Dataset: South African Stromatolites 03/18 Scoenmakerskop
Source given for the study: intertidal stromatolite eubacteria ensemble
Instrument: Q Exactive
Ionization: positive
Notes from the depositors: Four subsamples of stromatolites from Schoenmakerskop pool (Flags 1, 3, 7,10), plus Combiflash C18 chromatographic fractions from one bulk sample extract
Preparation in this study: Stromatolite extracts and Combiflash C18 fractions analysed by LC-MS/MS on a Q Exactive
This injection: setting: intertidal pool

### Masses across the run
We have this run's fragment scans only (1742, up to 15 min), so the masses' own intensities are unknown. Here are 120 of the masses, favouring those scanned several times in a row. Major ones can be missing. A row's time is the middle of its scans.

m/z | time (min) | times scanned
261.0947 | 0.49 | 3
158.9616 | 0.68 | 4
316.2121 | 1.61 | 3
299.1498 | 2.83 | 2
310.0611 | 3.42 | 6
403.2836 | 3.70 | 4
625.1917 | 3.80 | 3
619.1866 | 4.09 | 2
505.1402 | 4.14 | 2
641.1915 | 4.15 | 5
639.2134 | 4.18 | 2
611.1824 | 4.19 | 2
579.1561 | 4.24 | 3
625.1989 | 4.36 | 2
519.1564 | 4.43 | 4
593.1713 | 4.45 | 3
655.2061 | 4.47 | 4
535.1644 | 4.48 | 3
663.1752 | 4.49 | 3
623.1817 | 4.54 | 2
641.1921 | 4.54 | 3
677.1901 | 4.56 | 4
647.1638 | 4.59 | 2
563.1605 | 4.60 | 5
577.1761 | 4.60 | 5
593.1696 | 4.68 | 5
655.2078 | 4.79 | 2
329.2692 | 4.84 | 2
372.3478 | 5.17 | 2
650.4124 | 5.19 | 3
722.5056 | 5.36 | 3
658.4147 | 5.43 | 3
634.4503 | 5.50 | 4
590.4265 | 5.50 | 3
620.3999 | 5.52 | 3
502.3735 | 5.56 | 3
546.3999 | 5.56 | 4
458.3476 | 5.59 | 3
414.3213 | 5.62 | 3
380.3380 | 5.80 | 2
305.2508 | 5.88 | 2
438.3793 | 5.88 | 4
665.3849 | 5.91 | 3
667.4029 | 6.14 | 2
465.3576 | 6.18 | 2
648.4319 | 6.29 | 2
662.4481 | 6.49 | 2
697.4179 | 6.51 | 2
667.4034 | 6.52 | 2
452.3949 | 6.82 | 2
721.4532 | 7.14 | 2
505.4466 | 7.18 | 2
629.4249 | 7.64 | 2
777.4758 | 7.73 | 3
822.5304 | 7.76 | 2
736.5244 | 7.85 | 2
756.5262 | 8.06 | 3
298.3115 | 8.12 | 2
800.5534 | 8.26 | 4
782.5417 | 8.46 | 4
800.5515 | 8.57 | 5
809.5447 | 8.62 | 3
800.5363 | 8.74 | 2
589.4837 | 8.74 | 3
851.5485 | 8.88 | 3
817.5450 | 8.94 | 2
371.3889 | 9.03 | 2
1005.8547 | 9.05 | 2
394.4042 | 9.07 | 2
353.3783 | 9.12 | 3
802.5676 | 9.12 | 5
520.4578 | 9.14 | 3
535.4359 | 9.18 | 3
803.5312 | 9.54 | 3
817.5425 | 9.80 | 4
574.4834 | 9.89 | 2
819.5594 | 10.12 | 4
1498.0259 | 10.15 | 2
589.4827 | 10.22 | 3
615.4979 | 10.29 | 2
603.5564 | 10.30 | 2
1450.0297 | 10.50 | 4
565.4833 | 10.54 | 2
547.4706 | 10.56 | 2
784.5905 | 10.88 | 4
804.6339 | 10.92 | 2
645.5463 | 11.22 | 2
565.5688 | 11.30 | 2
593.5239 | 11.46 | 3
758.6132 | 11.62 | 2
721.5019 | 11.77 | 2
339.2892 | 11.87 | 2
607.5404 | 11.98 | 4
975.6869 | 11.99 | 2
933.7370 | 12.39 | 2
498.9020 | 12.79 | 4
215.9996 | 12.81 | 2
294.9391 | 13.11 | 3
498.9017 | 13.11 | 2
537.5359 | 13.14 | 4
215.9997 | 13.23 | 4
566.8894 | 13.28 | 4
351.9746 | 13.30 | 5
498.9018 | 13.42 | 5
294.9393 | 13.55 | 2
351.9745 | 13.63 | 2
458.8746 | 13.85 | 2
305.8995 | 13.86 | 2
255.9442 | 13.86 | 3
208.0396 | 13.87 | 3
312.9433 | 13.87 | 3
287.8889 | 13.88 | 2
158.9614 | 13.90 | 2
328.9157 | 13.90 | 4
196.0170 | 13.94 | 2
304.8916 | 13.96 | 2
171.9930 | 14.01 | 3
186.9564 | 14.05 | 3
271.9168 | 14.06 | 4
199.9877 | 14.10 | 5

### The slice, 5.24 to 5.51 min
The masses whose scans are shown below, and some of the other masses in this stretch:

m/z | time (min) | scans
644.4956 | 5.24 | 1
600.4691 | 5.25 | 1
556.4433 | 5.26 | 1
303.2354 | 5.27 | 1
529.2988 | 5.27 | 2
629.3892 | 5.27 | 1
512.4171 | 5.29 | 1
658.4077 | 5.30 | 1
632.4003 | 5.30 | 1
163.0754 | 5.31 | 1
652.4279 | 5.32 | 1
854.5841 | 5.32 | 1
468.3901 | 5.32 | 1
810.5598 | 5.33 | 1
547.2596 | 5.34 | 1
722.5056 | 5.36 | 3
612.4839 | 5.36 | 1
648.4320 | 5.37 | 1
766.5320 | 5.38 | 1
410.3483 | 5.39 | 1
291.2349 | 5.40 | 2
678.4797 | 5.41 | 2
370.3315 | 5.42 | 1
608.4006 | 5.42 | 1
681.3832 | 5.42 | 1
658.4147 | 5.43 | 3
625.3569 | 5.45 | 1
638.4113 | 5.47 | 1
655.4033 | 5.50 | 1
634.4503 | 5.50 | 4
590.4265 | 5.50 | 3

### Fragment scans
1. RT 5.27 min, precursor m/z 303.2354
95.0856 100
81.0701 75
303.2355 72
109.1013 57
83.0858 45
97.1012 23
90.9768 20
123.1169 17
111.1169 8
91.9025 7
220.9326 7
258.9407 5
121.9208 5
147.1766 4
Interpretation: Tentative formulas, best first: C17H35O2S+ 0.79. Top candidate: [M+H]+ of C17H34O2S. Assuming C17H35O2S+: assigned ions: 123.1169 C9H15+, 111.1169 C8H15+, 109.1013 C8H13+, 97.1012 C7H13+, 95.0856 C7H11+, 83.0858 C6H11+, 81.0701 C6H9+. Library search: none.

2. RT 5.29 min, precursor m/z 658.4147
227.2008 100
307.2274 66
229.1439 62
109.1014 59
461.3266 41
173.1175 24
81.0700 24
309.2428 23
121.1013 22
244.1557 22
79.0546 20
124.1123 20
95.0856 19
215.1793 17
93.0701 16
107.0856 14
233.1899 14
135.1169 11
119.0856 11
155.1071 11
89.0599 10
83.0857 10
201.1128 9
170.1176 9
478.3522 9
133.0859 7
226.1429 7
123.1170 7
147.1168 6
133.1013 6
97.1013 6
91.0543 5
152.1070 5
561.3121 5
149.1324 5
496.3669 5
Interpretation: The ion is C34H60NO11+.
Peak formulas, by exact mass: 79.0546 C6H7+ | 81.0700 C6H9+ | 83.0857 C6H11+ | 89.0599 C4H9O2+ | 91.0543 C7H7+ | 93.0701 C7H9+ | 95.0856 C7H11+ | 97.1013 C7H13+ | 107.0856 C8H11+ | 109.1014 C8H13+ | 119.0856 C9H11+ | 121.1013 C9H13+ | 123.1170 C9H15+ | 133.0859 C6H13O3+ | 133.1013 C10H13+ | 135.1169 C10H15+ | 147.1168 C11H15+ | 149.1324 C11H17+ | 152.1070 C9H14NO+ | 155.1071 C9H15O2+ | 170.1176 C9H16NO2+ | 173.1175 C9H17O3+ | 201.1128 C10H17O4+ | 215.1793 C16H23+ | 227.2008 C14H27O2+ | 229.1439 C12H21O4+ | 233.1899 C16H25O+ | 307.2274 C19H31O3+ | 309.2428 C19H33O3+ | 461.3266 C28H45O5+ | 478.3522 C28H48NO5+

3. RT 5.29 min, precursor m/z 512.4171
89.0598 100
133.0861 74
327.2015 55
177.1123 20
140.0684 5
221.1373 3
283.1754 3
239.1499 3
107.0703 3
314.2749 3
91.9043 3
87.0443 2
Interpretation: Likely formula C26H54O8 ([M+NH4]+, ion C26H58NO8+). Likely class: Organooxygen compounds.
Peak formulas, by exact mass: 89.0598 C4H9O2+ | 133.0861 C6H13O3+ | 177.1123 C8H17O4+ | 327.2015 C14H31O8+

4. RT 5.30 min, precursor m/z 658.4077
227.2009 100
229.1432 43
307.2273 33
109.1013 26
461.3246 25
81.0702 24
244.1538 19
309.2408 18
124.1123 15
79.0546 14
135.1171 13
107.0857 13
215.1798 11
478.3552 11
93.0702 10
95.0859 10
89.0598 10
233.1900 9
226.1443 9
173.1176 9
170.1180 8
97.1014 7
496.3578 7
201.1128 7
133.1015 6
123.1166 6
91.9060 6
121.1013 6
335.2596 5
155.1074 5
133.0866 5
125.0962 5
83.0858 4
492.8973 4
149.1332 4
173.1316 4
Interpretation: Small ions: 173.1176 C9H17O3+, 170.1180 C9H16NO2+, 155.1074 C9H15O2+, 135.1171 C10H15+, 133.1015 C10H13+, 133.0866 C6H13O3+, 124.1123 C8H14N+, 123.1166 C9H15+, 121.1013 C9H13+, 109.1013 C8H13+, 107.0857 C8H11+, 97.1014 C7H13+, 95.0859 C7H11+, 93.0702 C7H9+, 89.0598 C4H9O2+, 81.0702 C6H9+, 79.0546 C6H7+. No confident formula. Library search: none.

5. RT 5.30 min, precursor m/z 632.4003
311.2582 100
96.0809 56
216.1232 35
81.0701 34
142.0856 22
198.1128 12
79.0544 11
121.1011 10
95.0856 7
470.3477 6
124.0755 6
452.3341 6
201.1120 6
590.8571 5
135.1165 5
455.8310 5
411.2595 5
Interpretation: Tentative formulas, best first: C32H58NO11+ 0.63. Assuming C32H58NO11+: fragment formulas: 470.3477 C26H48NO6+, 411.2595 C19H39O9+, 311.2582 C19H35O3+, 216.1232 C10H18NO4+, 201.1120 C10H17O4+, 198.1128 C10H16NO3+, 135.1165 C10H15+, 121.1011 C9H13+, 95.0856 C7H11+, 81.0701 C6H9+, 79.0544 C6H7+. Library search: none.

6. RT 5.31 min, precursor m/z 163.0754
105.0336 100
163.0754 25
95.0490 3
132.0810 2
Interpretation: The ion is C10H11O2+.
Peak formulas, by exact mass: 105.0336 C7H5O+ | 163.0754 C10H11O2+ precursor

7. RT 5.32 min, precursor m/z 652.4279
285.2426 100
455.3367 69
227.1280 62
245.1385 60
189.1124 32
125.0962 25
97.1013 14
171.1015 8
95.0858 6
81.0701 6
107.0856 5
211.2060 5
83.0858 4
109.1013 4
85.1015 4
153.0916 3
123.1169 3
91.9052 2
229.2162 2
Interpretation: Tentative formulas, best first: C32H62NO12+ 0.72. Top candidate: [M+NH4]+ of C32H58O12. Assuming C32H62NO12+: assigned ions: 455.3367 C26H47O6+, 285.2426 C17H33O3+, 245.1385 C12H21O5+, 227.1280 C12H19O4+, 211.2060 C14H27O+, 189.1124 C9H17O4+, 171.1015 C9H15O3+, 125.0962 C8H13O+, 109.1013 C8H13+, 107.0856 C8H11+, 97.1013 C7H13+, 95.0858 C7H11+, 85.1015 C6H13+, 83.0858 C6H11+, 81.0701 C6H9+. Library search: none.

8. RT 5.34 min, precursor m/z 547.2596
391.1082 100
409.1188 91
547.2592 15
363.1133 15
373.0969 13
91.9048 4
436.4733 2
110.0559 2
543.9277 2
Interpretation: Tentative formulas, best first: C35H35N2O4+ 0.34. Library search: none.

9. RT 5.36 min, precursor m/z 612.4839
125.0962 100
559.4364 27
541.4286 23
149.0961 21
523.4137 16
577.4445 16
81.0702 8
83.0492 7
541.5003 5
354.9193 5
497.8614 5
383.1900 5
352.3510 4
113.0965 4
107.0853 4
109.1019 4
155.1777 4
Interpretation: Likely formula C35H62O7 ([M+NH4]+, ion C35H66NO7+). Likely class: Fatty Acyls.
Peak formulas, by exact mass: 81.0702 C6H9+ | 83.0492 C5H7O+ | 107.0853 C8H11+ | 109.1019 C8H13+ | 113.0965 C7H13O+ | 125.0962 C8H13O+ | 149.0961 C10H13O+ | 523.4137 C35H55O3+ | 559.4364 C35H59O5+
Structure candidates for C35H62O7 [M+NH4]+, most likely first: 18% mosin B, CCCCCCCCCCCCC(O)C1CCC(C(O)CCCCCC(=O)CCCCC(O)CC2=CC(C)OC2=O)O1 | 7% isoannonacinone, CCCCCCCCCCCCC(O)C1CCC(C(O)CCCCC(=O)CCCCCC2CC(CC(C)=O)C(=O)O2)O1 | 7% Annonacinone, CCCCCCCCCCCCC(O)C1CCC(C(O)CCCCC(=O)CCCCCC(O)CC2=CC(C)OC2=O)O1 | 68% something else

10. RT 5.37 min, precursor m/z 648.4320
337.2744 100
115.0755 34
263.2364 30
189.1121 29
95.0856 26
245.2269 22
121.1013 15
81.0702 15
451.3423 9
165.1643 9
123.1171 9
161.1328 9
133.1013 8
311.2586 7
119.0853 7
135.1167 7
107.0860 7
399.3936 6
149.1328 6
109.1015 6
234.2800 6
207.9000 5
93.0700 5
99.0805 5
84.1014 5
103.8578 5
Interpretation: Tentative formulas, best first: C33H62NO11+ 0.77. Top candidate: [M+NH4]+ of C33H58O11. Assuming C33H62NO11+: fragments: 451.3423 C27H47O5+, 337.2744 C21H37O3+, 311.2586 C19H35O3+, 263.2364 C18H31O+, 245.2269 C18H29+, 189.1121 C9H17O4+, 165.1643 C12H21+, 161.1328 C12H17+, 149.1328 C11H17+, 135.1167 C10H15+, 133.1013 C10H13+, 123.1171 C9H15+, 121.1013 C9H13+, 119.0853 C9H11+, 115.0755 C6H11O2+, 109.1015 C8H13+, 107.0860 C8H11+, 99.0805 C6H11O+, 95.0856 C7H11+, 93.0700 C7H9+, 81.0702 C6H9+. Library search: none.

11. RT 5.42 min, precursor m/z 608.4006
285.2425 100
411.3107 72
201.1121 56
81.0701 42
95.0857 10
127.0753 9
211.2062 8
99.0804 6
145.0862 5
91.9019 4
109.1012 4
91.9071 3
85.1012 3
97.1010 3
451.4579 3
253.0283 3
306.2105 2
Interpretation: Tentative formulas, best first: C30H58NO11+ 0.75. Assuming C30H58NO11+: peaks explained: 411.3107 C24H43O5+, 285.2425 C17H33O3+, 211.2062 C14H27O+, 201.1121 C10H17O4+, 145.0862 C7H13O3+, 127.0753 C7H11O2+, 99.0804 C6H11O+, 95.0857 C7H11+, 81.0701 C6H9+. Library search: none.

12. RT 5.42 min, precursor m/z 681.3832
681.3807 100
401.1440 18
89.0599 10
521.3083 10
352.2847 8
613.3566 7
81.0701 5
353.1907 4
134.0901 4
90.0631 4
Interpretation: Small ions: 89.0599 C4H9O2+, 81.0701 C6H9+. No confident formula. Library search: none.

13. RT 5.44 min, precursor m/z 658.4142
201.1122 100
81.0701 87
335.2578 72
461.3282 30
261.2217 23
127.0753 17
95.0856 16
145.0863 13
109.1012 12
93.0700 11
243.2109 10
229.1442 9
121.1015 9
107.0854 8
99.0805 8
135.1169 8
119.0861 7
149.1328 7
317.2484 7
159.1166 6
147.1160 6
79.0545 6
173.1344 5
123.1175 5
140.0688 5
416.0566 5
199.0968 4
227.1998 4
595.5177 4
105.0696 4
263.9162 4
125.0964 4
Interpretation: The ion is C32H61NNaO11+. This ion alone may not settle the call.
Peak formulas, by exact mass: 79.0545 C6H7+ | 81.0701 C6H9+ | 93.0700 C7H9+ | 95.0856 C7H11+ | 99.0805 C6H11O+ | 105.0696 C8H9+ | 107.0854 C8H11+ | 109.1012 C8H13+ | 119.0861 C9H11+ | 121.1015 C9H13+ | 123.1175 C9H15+ | 127.0753 C7H11O2+ | 135.1169 C10H15+ | 140.0688 C5H11NNaO2+ | 145.0863 C7H13O3+ | 147.1160 C11H15+ | 149.1328 C11H17+ | 159.1166 C12H15+ | 199.0968 C10H15O4+ | 201.1122 C10H17O4+ | 229.1442 C12H21O4+ | 243.2109 C18H27+ | 261.2217 C18H29O+ | 317.2484 C21H33O2+ | 335.2578 C21H35O3+

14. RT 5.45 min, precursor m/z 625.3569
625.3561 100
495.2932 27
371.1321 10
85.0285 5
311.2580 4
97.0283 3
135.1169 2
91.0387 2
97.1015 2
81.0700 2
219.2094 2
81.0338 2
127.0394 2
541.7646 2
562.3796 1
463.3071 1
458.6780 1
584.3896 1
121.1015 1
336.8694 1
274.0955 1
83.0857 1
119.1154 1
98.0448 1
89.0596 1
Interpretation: Small ions: 135.1169 C10H15+, 127.0394 C6H7O3+, 97.1015 C7H13+, 97.0283 C5H5O2+, 91.0387 C3H7O3+, 85.0285 C4H5O2+, 81.0700 C6H9+, 81.0338 C5H5O+. Tentative formulas, best first: C31H54NaO11+ 0.23. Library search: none.

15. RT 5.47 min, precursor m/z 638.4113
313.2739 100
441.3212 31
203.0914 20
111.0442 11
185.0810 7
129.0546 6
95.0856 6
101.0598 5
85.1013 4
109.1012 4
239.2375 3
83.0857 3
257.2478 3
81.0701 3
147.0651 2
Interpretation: Tentative formulas, best first: C31H60NO12+ 0.79. Top candidate: [M+NH4]+ of C31H56O12. Assuming C31H60NO12+: assigned product ions: 441.3212 C25H45O6+, 313.2739 C19H37O3+, 203.0914 C9H15O5+, 185.0810 C9H13O4+, 129.0546 C6H9O3+, 111.0442 C6H7O2+, 101.0598 C5H9O2+, 95.0856 C7H11+. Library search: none.

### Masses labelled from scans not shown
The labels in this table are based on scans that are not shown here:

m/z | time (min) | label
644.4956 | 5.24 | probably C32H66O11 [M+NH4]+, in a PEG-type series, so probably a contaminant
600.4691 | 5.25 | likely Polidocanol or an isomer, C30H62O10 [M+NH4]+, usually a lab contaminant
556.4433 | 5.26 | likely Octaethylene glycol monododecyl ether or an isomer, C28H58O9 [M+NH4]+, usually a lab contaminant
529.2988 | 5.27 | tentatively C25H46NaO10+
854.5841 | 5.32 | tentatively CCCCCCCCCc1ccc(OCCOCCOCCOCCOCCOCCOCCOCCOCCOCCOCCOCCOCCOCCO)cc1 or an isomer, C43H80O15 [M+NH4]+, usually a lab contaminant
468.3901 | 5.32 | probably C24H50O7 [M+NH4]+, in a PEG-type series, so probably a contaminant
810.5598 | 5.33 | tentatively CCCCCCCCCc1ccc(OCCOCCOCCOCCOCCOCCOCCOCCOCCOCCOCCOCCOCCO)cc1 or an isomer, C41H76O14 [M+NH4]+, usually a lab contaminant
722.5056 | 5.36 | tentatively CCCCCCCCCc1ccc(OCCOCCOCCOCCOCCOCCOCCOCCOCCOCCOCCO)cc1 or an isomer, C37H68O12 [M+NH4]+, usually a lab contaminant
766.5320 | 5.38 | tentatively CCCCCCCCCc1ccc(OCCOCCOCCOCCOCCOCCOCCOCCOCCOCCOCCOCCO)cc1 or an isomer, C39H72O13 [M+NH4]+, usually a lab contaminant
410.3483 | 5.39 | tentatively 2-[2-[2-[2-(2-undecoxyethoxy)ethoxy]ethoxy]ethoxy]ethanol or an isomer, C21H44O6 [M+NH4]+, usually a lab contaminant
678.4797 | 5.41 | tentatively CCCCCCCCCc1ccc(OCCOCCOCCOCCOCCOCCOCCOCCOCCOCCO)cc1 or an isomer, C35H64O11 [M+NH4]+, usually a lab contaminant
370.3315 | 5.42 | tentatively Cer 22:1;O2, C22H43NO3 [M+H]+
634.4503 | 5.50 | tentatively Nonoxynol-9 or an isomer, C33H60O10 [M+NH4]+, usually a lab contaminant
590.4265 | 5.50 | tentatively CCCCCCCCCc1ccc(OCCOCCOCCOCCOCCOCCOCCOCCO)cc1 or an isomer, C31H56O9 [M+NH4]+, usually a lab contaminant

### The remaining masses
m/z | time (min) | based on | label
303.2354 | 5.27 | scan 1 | not assigned
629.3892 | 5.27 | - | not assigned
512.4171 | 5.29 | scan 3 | probably C26H54O8 [M+NH4]+, in a PEG-type series, so probably a contaminant
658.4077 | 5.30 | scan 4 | not assigned
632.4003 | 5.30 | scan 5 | not assigned
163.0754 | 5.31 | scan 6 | C10H11O2+
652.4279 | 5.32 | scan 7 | not assigned
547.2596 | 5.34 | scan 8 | not assigned
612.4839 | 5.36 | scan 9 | probably C35H62O7 [M+NH4]+
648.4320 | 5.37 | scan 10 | not assigned
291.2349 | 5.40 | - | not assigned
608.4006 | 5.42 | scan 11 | not assigned
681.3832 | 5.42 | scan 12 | not assigned
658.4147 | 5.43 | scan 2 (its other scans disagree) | C34H60NO11+
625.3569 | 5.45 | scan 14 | not assigned
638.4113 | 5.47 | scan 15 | not assigned
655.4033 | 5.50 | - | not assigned